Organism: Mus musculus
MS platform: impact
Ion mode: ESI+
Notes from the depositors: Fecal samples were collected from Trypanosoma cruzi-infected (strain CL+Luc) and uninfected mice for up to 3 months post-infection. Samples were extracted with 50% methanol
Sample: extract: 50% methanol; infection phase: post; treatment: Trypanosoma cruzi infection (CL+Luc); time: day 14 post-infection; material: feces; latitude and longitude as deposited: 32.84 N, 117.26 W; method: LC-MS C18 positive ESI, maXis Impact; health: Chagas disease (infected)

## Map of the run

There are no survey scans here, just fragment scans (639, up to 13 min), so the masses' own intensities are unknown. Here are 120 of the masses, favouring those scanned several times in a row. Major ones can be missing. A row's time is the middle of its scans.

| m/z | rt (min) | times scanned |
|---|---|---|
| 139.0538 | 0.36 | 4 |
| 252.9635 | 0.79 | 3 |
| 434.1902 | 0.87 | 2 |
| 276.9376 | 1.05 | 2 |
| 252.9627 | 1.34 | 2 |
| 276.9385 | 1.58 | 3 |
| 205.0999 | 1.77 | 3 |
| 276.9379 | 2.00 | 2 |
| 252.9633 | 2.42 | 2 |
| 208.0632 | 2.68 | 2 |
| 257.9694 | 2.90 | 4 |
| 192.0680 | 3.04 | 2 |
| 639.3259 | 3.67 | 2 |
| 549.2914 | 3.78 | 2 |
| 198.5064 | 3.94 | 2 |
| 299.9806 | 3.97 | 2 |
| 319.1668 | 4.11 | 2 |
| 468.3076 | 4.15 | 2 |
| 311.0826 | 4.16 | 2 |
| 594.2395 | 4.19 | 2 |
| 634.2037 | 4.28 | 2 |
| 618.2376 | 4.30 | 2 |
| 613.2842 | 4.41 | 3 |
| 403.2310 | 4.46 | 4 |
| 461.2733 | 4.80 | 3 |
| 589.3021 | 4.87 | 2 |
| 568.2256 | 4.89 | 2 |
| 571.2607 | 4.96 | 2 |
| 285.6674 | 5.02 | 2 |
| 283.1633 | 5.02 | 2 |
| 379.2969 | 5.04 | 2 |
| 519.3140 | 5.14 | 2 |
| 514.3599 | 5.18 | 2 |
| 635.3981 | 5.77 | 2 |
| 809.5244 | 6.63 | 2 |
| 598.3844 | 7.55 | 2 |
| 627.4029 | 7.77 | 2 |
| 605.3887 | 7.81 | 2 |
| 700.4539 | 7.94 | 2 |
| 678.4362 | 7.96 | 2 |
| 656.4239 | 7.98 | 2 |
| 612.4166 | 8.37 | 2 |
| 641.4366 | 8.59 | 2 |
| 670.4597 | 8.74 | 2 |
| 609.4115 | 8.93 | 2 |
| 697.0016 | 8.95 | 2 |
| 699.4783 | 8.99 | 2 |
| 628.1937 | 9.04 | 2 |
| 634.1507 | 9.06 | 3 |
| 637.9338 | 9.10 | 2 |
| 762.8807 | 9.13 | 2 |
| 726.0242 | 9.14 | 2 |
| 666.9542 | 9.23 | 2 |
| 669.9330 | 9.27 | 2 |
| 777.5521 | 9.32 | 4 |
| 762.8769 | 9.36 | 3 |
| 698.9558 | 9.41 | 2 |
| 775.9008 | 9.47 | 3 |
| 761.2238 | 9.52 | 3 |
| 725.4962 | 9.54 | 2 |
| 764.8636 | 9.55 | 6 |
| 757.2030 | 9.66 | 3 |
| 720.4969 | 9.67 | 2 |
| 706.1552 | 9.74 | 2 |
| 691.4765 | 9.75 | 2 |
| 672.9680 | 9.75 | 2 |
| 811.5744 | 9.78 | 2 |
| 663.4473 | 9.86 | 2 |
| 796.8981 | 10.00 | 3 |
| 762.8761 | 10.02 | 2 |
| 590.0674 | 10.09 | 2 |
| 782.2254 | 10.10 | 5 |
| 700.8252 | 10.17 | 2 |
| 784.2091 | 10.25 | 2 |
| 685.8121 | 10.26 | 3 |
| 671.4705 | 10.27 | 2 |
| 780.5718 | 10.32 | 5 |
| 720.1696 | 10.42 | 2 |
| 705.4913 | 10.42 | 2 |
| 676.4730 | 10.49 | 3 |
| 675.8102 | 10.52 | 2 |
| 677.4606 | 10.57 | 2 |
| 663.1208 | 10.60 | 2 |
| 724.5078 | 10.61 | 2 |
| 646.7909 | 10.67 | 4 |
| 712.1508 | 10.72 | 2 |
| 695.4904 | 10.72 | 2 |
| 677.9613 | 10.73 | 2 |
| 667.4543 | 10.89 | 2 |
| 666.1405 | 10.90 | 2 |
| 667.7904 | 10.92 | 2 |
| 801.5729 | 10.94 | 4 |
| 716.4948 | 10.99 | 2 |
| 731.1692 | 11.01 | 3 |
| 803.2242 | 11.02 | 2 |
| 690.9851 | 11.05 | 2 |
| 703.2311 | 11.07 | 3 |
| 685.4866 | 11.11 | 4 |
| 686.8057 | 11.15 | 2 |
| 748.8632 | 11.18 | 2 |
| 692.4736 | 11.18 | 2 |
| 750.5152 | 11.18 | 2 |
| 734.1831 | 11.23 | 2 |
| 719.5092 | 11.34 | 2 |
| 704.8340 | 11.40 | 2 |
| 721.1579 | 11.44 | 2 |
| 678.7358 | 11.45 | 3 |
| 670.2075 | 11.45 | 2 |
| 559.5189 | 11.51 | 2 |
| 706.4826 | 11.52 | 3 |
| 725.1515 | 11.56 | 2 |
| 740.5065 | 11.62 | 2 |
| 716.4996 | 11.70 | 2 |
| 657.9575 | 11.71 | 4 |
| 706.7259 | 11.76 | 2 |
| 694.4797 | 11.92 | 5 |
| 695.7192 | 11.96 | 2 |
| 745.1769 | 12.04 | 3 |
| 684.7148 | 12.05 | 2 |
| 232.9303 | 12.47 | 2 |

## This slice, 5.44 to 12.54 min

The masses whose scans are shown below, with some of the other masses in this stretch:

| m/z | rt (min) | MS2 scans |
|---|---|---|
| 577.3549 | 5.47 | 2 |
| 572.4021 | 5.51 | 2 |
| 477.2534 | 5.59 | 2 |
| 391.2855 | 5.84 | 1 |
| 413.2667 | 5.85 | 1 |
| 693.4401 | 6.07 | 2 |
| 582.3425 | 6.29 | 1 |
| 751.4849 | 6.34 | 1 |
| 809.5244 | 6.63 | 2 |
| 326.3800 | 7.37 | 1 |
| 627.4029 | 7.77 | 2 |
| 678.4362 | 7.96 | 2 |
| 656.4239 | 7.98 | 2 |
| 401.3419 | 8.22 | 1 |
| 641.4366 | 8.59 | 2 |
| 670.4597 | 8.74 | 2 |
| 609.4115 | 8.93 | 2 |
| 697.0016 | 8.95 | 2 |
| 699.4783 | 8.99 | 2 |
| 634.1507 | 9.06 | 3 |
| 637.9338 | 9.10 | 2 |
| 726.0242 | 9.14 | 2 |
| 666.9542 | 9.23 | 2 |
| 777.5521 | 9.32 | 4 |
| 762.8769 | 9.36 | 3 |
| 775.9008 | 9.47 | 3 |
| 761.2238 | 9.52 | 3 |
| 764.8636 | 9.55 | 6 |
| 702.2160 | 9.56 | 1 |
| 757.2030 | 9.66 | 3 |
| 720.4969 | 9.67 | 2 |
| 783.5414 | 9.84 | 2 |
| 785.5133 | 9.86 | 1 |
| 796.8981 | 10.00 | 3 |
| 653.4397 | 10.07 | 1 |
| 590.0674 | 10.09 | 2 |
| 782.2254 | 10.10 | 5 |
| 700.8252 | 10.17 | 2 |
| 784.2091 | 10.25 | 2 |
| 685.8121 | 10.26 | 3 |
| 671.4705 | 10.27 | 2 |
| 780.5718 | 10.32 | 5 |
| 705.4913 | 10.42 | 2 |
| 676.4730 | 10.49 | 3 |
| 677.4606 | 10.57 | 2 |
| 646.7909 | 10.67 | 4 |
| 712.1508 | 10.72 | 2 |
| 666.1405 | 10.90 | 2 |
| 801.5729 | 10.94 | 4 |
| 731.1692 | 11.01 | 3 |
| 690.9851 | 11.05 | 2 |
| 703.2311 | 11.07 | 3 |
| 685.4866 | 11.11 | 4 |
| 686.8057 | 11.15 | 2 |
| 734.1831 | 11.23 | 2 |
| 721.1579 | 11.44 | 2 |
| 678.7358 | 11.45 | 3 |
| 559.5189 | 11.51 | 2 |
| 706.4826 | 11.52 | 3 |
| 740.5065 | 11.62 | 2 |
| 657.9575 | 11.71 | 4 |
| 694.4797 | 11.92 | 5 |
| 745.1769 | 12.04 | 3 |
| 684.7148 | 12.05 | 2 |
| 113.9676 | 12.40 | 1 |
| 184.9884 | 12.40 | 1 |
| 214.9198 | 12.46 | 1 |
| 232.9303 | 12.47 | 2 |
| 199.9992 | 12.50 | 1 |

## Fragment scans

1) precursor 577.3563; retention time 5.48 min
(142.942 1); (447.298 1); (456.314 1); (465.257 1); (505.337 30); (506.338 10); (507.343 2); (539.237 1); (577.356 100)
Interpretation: Ion C27H54NaO11+, likely [M+Na]+ of C27H54O11; structure open. Class: Organooxygen compounds. This ion alone may not settle the call.

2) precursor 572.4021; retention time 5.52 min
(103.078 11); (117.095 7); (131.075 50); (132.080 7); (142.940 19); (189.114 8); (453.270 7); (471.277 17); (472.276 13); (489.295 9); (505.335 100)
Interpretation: Comes out with scan 1, and together they fit one molecule, C27H54O11, as [M+Na]+ there and [M+NH4]+ here. That would make the ion C27H58NO11+.

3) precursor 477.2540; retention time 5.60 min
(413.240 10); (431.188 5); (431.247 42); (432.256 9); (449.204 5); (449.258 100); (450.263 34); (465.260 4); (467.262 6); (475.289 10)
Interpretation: Neutral losses: CO to 449.258, CH2O2 to 431.247. No confident formula. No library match.

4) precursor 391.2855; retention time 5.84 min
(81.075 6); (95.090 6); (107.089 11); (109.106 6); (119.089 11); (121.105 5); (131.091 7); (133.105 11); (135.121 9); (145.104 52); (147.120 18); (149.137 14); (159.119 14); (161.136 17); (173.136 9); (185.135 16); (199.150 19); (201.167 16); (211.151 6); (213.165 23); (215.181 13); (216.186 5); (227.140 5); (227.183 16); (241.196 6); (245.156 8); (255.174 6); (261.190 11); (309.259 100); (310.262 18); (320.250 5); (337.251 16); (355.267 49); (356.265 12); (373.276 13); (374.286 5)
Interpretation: Putatively 12-Ketolithocholic acid (C24H38O4, [M+H]+): CC(CCC(=O)O)C1CCC2C3CCC4CC(O)CCC4(C)C3CC(=O)C12C. Compound class: Steroids and steroid derivatives.
Peak formulas, by exact mass:
159.119 = C12H15+
185.135 = C14H17+
199.150 = C15H19+ (loss of C9H20O4)
201.167 = C15H21+ (loss of C9H18O4)
213.165 = C16H21+ (loss of C8H18O4)
215.181 = C16H23+ (loss of C8H16O4)
241.196 = C18H25+ (loss of C6H14O4)
245.156 = C16H21O2+ (loss of C8H18O2)
309.259 = C23H33+
355.267 = C24H35O2+ (loss of 2 H2O)
373.276 = C24H37O3+ (loss of H2O)

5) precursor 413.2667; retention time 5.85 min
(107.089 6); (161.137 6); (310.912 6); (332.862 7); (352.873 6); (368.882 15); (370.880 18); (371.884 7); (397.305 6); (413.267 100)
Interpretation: Comes out with scan 4, and together they fit one molecule, C24H38O4, as [M+H]+ there and [M+Na]+ here. That would make the ion C24H38NaO4+.

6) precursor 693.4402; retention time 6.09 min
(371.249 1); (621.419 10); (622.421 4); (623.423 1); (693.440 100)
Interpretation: Ion C33H66NaO13+, likely [M+Na]+ of C33H66O13; structure open. This ion alone may not settle the call.
Peak formulas, by exact mass:
621.419 = C30H62NaO11+ (loss of C3H4O2)
693.440 = C33H66NaO13+ precursor

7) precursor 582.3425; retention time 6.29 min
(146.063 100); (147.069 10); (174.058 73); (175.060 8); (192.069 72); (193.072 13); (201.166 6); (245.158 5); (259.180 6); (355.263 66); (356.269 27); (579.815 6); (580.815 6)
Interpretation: The ion is C34H48NO7+. A better scan would help confirm this.

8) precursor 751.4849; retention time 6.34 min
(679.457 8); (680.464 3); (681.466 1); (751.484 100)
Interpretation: Best ion formula, uncertain: C36H72NaO14+. This ion alone may not settle the call.

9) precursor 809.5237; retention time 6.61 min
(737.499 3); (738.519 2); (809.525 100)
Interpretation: Best ion formula, uncertain: C39H78NaO15+. This ion alone may not settle the call.

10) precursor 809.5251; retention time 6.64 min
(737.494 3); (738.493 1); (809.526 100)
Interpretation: Best ion formula, uncertain: C39H78NaO15+. This ion alone may not settle the call.

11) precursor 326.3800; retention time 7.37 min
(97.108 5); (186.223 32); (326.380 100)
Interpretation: [M]+ of C22H48N; probably Didecyl-dimethylammonium, CCCCCCCCCC[N+](C)(C)CCCCCCCCCC or a near isomer. Class: Organonitrogen compounds. A better scan would help confirm this.
Peak formulas, by exact mass:
186.223 = C12H28N+ (loss of C10H20)
326.380 = C22H48N+ precursor
Possible structures for C22H48N [M]+ (probability):
Didecyl-dimethylammonium, CCCCCCCCCC[N+](C)(C)CCCCCCCCCC, p=0.40
decyl-dimethyl-(8-methylnonyl)azanium, CCCCCCCCCC[N+](C)(C)CCCCCCCC(C)C, p=0.03
none of these, p=0.57

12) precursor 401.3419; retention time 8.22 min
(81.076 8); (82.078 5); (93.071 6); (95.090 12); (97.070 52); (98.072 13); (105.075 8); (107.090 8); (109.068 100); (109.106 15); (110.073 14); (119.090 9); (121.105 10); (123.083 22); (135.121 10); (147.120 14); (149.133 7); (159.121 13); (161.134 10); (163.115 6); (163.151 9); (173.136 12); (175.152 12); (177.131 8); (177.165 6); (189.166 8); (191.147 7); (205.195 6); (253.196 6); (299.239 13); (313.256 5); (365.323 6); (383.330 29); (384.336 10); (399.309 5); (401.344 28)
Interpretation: Ion C27H45O2+, likely [M+H]+ of C27H44O2; structure open. Some main peaks are unassigned, so the spectrum may be mixed.

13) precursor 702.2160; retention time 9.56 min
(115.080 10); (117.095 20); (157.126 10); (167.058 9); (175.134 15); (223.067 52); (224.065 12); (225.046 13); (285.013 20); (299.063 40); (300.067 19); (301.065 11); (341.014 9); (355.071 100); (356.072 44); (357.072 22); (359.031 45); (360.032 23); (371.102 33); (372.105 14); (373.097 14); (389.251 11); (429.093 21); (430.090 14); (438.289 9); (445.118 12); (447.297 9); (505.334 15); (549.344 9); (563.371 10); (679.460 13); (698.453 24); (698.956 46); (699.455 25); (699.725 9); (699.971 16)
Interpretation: Reads as siloxane background ion.

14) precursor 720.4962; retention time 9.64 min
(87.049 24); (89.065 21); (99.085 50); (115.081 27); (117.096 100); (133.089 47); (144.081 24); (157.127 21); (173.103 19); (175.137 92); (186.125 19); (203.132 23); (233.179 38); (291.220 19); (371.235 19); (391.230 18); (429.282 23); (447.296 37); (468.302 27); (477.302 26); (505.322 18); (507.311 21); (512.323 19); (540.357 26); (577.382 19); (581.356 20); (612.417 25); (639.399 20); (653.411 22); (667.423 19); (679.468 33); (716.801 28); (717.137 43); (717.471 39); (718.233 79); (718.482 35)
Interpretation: Best ion formula, uncertain: C37H70NO12+. This spectrum alone may not be enough to confirm it.

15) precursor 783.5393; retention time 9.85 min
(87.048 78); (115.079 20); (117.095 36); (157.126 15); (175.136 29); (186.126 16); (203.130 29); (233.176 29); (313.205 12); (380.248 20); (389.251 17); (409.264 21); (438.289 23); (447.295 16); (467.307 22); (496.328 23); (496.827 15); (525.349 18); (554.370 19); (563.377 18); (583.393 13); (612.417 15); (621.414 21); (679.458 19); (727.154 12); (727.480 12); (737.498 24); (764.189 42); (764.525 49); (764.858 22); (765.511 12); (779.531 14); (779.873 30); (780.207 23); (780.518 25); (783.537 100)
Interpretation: Neutral losses: C2H6O to 737.498, C4H8 to 727.480. No confident formula. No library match.

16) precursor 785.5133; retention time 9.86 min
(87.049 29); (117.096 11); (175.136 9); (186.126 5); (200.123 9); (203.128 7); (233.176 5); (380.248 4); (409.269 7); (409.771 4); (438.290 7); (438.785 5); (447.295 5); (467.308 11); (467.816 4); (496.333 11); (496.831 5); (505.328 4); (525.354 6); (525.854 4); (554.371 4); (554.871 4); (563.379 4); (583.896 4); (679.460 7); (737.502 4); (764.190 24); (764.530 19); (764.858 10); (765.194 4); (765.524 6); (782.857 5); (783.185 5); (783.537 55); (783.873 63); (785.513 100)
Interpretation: Best ion formula, uncertain: C41H74N2O10P+. A better scan would help confirm this. Some main peaks are unassigned, so the spectrum may be mixed.

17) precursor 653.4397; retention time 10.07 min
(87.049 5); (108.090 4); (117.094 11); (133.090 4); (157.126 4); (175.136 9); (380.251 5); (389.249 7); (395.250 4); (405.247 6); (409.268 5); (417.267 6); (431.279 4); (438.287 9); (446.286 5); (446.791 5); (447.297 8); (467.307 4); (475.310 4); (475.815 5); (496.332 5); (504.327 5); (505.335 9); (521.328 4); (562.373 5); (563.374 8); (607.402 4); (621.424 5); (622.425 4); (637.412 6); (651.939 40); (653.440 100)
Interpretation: Neutral losses: C2H6O to 607.402, C3H9NO2 to 562.373. No confident formula. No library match.

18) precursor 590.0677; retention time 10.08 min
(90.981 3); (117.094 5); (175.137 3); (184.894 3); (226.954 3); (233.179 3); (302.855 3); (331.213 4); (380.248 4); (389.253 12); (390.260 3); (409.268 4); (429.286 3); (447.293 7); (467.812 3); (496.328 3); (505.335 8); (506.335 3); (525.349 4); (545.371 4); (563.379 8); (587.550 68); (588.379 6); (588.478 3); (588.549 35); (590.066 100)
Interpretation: Reads as inorganic or metal-containing ion.

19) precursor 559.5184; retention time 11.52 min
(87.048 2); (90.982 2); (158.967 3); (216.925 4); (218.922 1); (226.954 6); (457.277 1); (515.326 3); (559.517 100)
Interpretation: Reads as inorganic or metal-containing ion.

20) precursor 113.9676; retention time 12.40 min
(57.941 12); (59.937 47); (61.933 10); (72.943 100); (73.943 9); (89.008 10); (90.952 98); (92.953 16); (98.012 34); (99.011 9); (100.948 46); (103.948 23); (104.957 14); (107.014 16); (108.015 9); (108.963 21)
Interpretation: Reads as inorganic or metal-containing ion.

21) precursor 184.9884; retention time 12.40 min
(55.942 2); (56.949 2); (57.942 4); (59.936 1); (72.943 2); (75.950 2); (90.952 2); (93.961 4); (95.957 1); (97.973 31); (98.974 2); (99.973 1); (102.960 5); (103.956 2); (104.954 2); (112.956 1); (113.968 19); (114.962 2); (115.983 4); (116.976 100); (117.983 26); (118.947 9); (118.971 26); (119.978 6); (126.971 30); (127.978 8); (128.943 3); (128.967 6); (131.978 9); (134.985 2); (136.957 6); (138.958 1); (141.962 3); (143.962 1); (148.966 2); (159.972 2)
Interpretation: Reads as inorganic or metal-containing ion.

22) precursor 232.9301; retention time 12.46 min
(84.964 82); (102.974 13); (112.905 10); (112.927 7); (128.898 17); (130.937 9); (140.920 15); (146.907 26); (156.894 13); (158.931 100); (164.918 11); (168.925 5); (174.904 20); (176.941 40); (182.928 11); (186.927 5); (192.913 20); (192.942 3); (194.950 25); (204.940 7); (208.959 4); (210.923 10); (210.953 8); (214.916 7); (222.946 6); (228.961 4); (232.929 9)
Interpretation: Reads as inorganic or metal-containing ion.

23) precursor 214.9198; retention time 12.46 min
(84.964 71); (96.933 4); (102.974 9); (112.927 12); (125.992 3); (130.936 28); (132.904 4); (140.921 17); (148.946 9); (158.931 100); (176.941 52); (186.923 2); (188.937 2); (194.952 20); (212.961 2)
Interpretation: Reads as inorganic or metal-containing ion.

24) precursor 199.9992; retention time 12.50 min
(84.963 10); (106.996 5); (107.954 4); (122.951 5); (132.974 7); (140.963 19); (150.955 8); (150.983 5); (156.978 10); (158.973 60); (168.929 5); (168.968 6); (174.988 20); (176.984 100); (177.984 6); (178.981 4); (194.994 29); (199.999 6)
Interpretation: Reads as inorganic or metal-containing ion.

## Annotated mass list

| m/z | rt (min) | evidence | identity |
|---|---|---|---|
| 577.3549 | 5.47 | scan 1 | probably C27H54O11 [M+Na]+ |
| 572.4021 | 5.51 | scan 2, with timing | probably [M+NH4]+ of the molecule that gives 577.3549 (C27H54O11) |
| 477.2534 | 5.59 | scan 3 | unassigned |
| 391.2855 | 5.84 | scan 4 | putatively 12-Ketolithocholic acid, C24H38O4 [M+H]+ |
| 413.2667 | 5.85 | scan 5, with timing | probably [M+Na]+ of the molecule that gives 391.2855 (putatively 12-Ketolithocholic acid) |
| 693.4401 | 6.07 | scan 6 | probably C33H66O13 [M+Na]+ |
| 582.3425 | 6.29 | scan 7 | probably C34H48NO7+ |
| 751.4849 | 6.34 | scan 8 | tentatively C36H72NaO14+ |
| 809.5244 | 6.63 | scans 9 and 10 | tentatively C39H78NaO15+ |
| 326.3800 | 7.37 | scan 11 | likely Didecyl-dimethylammonium or an isomer, C22H48N [M]+, usually a lab contaminant |
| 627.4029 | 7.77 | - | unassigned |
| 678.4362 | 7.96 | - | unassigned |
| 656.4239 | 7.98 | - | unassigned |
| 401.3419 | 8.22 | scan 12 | probably C27H44O2 [M+H]+ (the spectrum may be mixed) |
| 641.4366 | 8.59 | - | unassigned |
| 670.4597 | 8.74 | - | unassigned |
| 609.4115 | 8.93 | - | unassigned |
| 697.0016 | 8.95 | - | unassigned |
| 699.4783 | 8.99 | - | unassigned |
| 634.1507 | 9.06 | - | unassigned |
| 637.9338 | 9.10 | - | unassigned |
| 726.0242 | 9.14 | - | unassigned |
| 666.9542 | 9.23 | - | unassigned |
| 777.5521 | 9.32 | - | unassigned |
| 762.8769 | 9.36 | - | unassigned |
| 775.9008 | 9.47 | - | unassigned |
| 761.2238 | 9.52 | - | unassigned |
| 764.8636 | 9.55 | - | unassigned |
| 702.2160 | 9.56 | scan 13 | probably a siloxane background ion |
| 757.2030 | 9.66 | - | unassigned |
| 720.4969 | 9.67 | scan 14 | tentatively C37H70NO12+ |
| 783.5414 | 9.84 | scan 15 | unassigned |
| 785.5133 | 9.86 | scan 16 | tentatively C41H74N2O10P+ (the spectrum may be mixed) |
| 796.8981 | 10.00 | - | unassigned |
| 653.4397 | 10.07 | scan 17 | unassigned |
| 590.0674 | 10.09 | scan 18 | probably an inorganic or metal-containing ion |
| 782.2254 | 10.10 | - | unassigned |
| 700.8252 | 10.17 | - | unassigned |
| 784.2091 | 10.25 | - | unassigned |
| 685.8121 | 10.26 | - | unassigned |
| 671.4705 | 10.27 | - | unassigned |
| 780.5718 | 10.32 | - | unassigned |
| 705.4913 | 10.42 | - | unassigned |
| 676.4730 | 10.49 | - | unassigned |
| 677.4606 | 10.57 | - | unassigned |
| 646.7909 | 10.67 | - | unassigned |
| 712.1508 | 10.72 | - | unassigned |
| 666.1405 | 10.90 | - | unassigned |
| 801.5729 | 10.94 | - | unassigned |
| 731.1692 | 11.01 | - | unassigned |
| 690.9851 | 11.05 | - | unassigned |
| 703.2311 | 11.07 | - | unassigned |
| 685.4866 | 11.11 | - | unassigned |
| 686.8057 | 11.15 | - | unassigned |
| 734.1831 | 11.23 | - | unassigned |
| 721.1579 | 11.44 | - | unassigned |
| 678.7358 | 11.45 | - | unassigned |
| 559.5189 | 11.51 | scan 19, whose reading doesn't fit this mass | unassigned |
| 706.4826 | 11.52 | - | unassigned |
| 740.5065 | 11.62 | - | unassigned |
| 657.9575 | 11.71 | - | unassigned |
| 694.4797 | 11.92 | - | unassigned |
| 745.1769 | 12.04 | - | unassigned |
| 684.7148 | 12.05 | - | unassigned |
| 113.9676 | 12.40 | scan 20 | probably an inorganic or metal-containing ion |
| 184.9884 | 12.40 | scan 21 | probably an inorganic or metal-containing ion |
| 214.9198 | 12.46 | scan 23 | probably an inorganic or metal-containing ion |
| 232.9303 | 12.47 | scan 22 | probably an inorganic or metal-containing ion |
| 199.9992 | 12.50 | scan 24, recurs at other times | probably an inorganic or metal-containing ion (perhaps background, or a peak's tail) |

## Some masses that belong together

- At 5.47 min, 2 masses probably come from one molecule, C27H54O11: 577.3549 [M+Na]+ and 572.4021 [M+NH4]+.
- At 5.84 min, 2 masses probably come from one molecule, putatively 12-Ketolithocholic acid (C24H38O4): 391.2855 [M+H]+ and 413.2667 [M+Na]+.